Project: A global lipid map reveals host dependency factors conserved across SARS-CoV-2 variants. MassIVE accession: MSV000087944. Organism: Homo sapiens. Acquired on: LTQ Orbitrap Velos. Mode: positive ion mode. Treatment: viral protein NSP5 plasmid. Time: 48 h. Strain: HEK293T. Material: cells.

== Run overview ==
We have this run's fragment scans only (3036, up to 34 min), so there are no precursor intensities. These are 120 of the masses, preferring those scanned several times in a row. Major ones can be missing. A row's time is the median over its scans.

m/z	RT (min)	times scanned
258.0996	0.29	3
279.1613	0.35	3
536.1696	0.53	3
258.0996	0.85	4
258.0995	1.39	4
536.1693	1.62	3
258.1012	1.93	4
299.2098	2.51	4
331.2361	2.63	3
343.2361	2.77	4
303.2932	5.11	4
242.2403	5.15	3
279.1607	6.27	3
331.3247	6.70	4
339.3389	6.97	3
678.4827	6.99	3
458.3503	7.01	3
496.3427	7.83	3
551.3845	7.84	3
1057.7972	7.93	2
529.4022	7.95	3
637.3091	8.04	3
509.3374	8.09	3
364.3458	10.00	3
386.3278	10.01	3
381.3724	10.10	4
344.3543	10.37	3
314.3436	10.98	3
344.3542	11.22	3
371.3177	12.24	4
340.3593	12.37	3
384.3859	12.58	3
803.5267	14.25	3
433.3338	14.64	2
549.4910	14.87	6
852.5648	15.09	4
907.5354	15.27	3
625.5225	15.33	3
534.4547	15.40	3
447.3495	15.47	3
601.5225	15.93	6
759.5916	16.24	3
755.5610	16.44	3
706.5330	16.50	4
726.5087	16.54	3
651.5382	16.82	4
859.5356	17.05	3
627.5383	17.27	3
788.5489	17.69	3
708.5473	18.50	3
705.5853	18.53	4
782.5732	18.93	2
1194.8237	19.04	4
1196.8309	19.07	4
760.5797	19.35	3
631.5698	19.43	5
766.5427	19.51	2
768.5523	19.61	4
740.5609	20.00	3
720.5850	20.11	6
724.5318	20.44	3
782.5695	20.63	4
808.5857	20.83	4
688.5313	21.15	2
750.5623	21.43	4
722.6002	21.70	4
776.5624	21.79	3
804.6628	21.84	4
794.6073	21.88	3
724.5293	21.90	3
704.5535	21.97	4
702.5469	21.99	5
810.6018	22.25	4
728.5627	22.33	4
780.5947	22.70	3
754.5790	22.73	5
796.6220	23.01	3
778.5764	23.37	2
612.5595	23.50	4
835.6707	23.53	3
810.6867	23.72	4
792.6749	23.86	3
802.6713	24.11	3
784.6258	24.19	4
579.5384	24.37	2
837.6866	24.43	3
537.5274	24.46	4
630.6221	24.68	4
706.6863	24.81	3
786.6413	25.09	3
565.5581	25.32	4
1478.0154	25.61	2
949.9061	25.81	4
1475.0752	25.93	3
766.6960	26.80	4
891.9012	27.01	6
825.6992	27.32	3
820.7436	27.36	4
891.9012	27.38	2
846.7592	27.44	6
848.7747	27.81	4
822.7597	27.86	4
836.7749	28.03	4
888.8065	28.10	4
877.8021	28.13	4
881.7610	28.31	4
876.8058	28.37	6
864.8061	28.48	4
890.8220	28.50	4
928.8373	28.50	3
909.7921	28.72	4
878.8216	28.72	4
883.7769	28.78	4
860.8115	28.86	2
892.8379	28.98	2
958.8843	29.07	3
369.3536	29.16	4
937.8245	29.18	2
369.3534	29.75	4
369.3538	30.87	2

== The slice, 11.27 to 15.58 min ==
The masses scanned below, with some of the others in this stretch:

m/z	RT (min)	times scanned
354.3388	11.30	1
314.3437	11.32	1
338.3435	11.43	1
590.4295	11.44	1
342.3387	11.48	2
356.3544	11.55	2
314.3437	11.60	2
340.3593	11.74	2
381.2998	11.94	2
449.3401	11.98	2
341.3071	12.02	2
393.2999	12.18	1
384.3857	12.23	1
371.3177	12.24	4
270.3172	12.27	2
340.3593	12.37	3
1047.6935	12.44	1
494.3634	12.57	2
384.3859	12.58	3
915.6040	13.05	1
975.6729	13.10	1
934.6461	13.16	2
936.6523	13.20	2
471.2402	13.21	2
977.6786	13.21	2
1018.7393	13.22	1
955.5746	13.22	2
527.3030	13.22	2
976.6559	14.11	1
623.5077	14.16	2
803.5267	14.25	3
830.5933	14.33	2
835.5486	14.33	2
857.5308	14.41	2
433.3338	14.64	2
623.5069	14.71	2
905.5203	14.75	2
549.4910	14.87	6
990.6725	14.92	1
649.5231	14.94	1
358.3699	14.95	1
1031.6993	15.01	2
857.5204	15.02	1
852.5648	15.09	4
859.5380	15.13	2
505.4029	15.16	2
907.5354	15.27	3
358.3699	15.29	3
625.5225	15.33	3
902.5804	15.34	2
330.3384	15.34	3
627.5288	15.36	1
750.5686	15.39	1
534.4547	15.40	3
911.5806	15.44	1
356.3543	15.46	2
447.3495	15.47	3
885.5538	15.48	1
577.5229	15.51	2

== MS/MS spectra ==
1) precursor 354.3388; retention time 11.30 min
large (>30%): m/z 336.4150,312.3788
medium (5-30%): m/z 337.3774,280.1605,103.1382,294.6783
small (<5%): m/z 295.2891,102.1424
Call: Best ion formula, uncertain: C22H44NO2+. This scan alone may not settle the call. Some main peaks are unassigned, so the spectrum may be mixed.

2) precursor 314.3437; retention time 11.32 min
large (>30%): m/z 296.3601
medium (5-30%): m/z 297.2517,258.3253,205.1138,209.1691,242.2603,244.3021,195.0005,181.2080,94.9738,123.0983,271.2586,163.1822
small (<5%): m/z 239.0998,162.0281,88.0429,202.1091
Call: Best ion formula, uncertain: C20H44NO+. This scan alone may not settle the call. Some main peaks are unassigned, so the spectrum may be mixed.

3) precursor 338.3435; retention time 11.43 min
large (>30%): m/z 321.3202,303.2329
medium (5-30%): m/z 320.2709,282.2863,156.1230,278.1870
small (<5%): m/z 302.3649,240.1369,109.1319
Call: Best ion formula, uncertain: C22H44NO+. This scan alone may not settle the call.

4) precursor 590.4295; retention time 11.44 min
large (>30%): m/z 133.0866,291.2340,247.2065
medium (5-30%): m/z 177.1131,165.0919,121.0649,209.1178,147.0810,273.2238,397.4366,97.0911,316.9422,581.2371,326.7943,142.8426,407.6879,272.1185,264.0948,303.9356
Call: Tentatively CCCCCCCCCc1ccc(OCCOCCOCCOCCOCCOCCOCCOCCO)cc1 or a related isomer (C31H56O9, [M+NH4]+). Estimated probability 0.52.
Fragment ions: 291.2340 = C19H31O2+; 273.2238 = C19H29O+; 247.2065 = C17H27O+; 209.1178 = C12H17O3+; 165.0919 = C10H13O2+; 147.0810 = C10H11O+; 121.0649 = C8H9O+
Candidates for C31H56O9 [M+NH4]+, with the chance of each: 0.34 CCCCCCCCCc1ccc(OCCOCCOCCOCCOCCOCCOCCOCCO)cc1; 0.04 CCC(C)CCC(CC)c1ccc(OCCOCCOCCOCCOCCOCCOCCOCCO)cc1; 0.04 CCCCCCC(C)(C)c1ccc(OCCOCCOCCOCCOCCOCCOCCOCCO)cc1; 0.03 CCCCC(CCCC)c1ccc(OCCOCCOCCOCCOCCOCCOCCOCCO)cc1; 0.55 something else

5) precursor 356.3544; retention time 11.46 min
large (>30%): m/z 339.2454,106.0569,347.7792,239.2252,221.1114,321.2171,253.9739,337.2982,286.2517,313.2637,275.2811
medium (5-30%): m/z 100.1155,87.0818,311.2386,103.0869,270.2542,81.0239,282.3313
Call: Best ion formula, uncertain: C22H46NO2+.

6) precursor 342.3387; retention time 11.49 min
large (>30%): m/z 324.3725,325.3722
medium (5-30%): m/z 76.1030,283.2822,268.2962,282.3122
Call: Best ion formula, uncertain: C21H44NO2+. Some main peaks are unassigned, so the spectrum may be mixed.

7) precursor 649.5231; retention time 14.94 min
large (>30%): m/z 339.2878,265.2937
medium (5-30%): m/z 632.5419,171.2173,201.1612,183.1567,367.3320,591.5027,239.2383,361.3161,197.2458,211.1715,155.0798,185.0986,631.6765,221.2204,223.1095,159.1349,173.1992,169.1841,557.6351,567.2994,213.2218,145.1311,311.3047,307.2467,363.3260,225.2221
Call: Best ion formula, uncertain: C43H69O4+. This scan alone may not settle the call. Some main peaks are unassigned, so the spectrum may be mixed.

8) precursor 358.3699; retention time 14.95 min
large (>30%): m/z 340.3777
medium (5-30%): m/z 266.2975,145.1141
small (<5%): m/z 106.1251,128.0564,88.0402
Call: Best ion formula, uncertain: C22H48NO2+.

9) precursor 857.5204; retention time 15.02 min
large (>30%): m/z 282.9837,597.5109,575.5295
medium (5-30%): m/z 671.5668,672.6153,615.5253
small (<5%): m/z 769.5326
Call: Ion C43H79NaO13P+, likely [M+Na]+ of C43H79O13P; structure open. This scan alone may not settle the call. Estimated probability 0.71.
Fragment ions: 575.5295 = C34H71O6+; 282.9837 = C5H9NaO10P+

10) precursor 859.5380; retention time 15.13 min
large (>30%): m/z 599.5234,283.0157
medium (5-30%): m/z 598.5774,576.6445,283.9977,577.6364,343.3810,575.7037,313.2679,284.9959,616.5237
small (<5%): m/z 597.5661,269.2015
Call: Ion C45H80O13P+, likely [M+H]+ of C45H79O13P; structure open. This scan alone may not settle the call. Estimated probability 0.72.
Fragment ions: 599.5234 = C43H67O+

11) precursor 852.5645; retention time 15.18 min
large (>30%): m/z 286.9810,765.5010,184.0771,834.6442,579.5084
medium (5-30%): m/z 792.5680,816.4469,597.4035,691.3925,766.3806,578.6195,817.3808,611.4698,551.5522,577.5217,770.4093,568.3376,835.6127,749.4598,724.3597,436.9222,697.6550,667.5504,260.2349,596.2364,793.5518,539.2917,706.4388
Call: Elutes with scan 9, and the two masses fit one molecule, C43H79O13P, as [M+Na]+ there and [M+NH4]+ here. So this ion is probably C43H83NO13P+.
Fragment ions: 765.5010 = C42H72NO9P+•; 611.4698 = C32H68O8P+; 597.4035 = C33H57O9+; 577.5217 = C37H69O4+; 286.9810 = C6H8O11P+; 184.0771 = C12H10NO+

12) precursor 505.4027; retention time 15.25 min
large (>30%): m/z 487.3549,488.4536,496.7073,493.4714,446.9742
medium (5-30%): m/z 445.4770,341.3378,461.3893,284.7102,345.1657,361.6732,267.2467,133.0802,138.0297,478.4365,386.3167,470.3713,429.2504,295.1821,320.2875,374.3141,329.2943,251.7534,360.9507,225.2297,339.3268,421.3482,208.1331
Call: Best ion formula, uncertain: C30H53N2O4+. This scan alone may not settle the call. Some main peaks are unassigned, so the spectrum may be mixed.

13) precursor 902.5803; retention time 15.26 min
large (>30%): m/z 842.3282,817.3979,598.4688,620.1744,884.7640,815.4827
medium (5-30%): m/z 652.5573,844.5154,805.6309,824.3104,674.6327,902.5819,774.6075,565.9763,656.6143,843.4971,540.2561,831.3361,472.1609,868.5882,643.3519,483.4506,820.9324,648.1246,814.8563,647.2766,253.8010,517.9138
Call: Best ion formula, uncertain: C47H85NO13P+. This scan alone may not settle the call. Some main peaks are unassigned, so the spectrum may be mixed.

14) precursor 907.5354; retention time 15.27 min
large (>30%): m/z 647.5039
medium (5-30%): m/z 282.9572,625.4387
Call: Ion C47H81NaO13P+, likely [M+Na]+ of C47H81O13P; structure open. This scan alone may not settle the call. Estimated probability 0.91.
Fragment ions: 625.4387 = C37H63NaO4P+

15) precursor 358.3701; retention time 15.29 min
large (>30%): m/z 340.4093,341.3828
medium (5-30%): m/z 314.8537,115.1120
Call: Ion formula C22H48NO2+; adduct and structure open.

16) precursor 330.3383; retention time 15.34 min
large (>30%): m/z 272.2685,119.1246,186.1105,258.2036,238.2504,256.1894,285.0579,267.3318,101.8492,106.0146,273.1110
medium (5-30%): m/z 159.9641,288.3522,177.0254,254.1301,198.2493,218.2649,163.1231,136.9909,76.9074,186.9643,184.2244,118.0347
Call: Best ion formula, uncertain: C20H44NO2+. Some main peaks are unassigned, so the spectrum may be mixed.

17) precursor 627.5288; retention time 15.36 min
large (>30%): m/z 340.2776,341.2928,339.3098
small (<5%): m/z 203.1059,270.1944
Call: Best ion formula, uncertain: C41H69O4+. The selected precursor is its M+2 isotope peak.

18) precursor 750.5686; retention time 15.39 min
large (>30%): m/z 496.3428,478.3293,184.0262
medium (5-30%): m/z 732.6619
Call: Ion C40H81NO9P+, likely [M+H]+ of C40H80NO9P; structure open. This scan alone may not settle the call. Estimated probability 0.78.
Fragment ions: 496.3428 = C24H51NO7P+

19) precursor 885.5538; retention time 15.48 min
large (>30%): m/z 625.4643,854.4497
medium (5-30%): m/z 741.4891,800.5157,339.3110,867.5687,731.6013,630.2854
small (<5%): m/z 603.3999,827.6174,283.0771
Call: Tentatively the lipid PI 38:5 (C47H81O13P, [M+H]+). This scan alone may not settle the call. Estimated probability 0.69.
Fragment ions: 741.4891 = C44H70O7P+; 625.4643 = C36H66O6P+; 283.0771 = C20H11O2+

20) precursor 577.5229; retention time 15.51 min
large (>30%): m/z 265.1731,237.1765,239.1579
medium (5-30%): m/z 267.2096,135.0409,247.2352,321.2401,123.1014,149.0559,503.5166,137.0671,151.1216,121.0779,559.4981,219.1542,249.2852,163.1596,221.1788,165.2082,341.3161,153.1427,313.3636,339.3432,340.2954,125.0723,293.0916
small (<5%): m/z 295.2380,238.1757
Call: Ion formula C37H69O4+; adduct and structure open. This scan alone may not settle the call. Some main peaks are unassigned, so the spectrum may be mixed.

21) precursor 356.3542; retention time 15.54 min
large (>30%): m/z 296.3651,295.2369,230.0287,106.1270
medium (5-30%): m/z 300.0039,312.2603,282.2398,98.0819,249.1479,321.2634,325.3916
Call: Best ion formula, uncertain: C22H46NO2+. Some main peaks are unassigned, so the spectrum may be mixed.

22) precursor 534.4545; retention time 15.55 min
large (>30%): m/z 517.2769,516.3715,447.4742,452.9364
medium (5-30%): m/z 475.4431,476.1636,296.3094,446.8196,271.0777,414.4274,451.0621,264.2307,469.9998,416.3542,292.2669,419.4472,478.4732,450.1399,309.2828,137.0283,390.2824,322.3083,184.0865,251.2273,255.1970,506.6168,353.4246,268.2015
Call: Best ion formula, uncertain: C33H60NO4+. This scan alone may not settle the call. Some main peaks are unassigned, so the spectrum may be mixed.

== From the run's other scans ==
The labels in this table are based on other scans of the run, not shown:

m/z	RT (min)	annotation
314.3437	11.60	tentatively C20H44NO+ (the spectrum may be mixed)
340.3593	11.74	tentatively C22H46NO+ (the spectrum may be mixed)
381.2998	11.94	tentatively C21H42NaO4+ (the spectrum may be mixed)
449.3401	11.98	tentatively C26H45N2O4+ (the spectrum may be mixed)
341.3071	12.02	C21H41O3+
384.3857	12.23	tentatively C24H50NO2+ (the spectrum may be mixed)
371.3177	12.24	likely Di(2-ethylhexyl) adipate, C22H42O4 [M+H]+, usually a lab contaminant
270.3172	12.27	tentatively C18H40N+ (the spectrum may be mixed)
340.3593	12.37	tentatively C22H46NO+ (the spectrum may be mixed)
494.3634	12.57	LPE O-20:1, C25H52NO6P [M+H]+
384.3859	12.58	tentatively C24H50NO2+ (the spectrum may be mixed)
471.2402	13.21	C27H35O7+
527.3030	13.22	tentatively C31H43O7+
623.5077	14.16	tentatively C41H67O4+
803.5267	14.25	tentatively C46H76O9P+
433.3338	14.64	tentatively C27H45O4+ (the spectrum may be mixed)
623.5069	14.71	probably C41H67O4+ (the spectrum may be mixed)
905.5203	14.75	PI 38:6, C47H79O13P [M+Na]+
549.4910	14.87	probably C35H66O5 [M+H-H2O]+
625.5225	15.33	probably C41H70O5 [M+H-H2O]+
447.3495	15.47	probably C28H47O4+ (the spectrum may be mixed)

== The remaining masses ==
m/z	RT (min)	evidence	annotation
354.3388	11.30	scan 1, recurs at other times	tentatively C22H44NO2+ (the spectrum may be mixed) (perhaps background, or a peak's tail)
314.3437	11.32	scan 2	tentatively C20H44NO+ (the spectrum may be mixed)
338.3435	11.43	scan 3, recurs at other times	tentatively C22H44NO+ (perhaps background, or a peak's tail)
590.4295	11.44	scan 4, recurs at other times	tentatively CCCCCCCCCc1ccc(OCCOCCOCCOCCOCCOCCOCCOCCO)cc1 or an isomer, C31H56O9 [M+NH4]+, usually a lab contaminant (perhaps background, or a peak's tail)
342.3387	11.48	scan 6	tentatively C21H44NO2+ (the spectrum may be mixed)
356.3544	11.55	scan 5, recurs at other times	tentatively C22H46NO2+ (perhaps background, or a peak's tail)
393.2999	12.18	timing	probably [M+Na]+ of the molecule that gives 371.3177 (likely Di(2-ethylhexyl) adipate), usually a lab contaminant
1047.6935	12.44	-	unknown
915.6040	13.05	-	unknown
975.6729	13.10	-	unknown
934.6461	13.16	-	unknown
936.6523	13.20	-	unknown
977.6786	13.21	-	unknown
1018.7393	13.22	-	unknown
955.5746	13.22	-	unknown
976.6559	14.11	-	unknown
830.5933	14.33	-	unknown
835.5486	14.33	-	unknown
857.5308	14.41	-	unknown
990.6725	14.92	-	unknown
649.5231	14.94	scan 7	tentatively C43H69O4+ (the spectrum may be mixed)
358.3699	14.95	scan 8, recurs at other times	tentatively C22H48NO2+ (perhaps background, or a peak's tail)
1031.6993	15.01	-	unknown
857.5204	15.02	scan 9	probably C43H79O13P [M+Na]+
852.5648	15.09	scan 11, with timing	probably [M+NH4]+ of the molecule that gives 857.5204 (C43H79O13P)
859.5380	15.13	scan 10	probably C45H79O13P [M+H]+
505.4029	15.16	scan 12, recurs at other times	tentatively C30H53N2O4+ (the spectrum may be mixed) (perhaps background, or a peak's tail)
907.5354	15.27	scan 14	probably C47H81O13P [M+Na]+
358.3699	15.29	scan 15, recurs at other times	probably C22H48NO2+ (perhaps background, or a peak's tail)
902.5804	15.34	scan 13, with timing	probably [M+NH4]+ of the molecule that gives 907.5354 (C47H81O13P)
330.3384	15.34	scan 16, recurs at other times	tentatively C20H44NO2+ (the spectrum may be mixed) (perhaps background, or a peak's tail)
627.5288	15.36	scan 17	perhaps an isotope peak of C41H69O4+
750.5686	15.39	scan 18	probably C40H80NO9P [M+H]+
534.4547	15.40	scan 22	tentatively C33H60NO4+ (the spectrum may be mixed)
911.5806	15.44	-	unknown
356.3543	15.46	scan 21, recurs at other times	tentatively C22H46NO2+ (the spectrum may be mixed) (perhaps background, or a peak's tail)
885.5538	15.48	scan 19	tentatively PI 38:5, C47H81O13P [M+H]+
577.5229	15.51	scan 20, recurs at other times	probably C37H69O4+ (the spectrum may be mixed) (perhaps background, or a peak's tail)

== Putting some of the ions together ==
- At 12.24 min, 2 masses probably come from one molecule, likely Di(2-ethylhexyl) adipate (C22H42O4), usually a lab contaminant: 371.3177 [M+H]+ and 393.2999 [M+Na]+.
- At 15.02 min, 2 masses probably come from one molecule, C43H79O13P: 857.5204 [M+Na]+ and 852.5648 [M+NH4]+.
- At 15.27 min, 2 masses probably come from one molecule, C47H81O13P: 907.5354 [M+Na]+ and 902.5804 [M+NH4]+.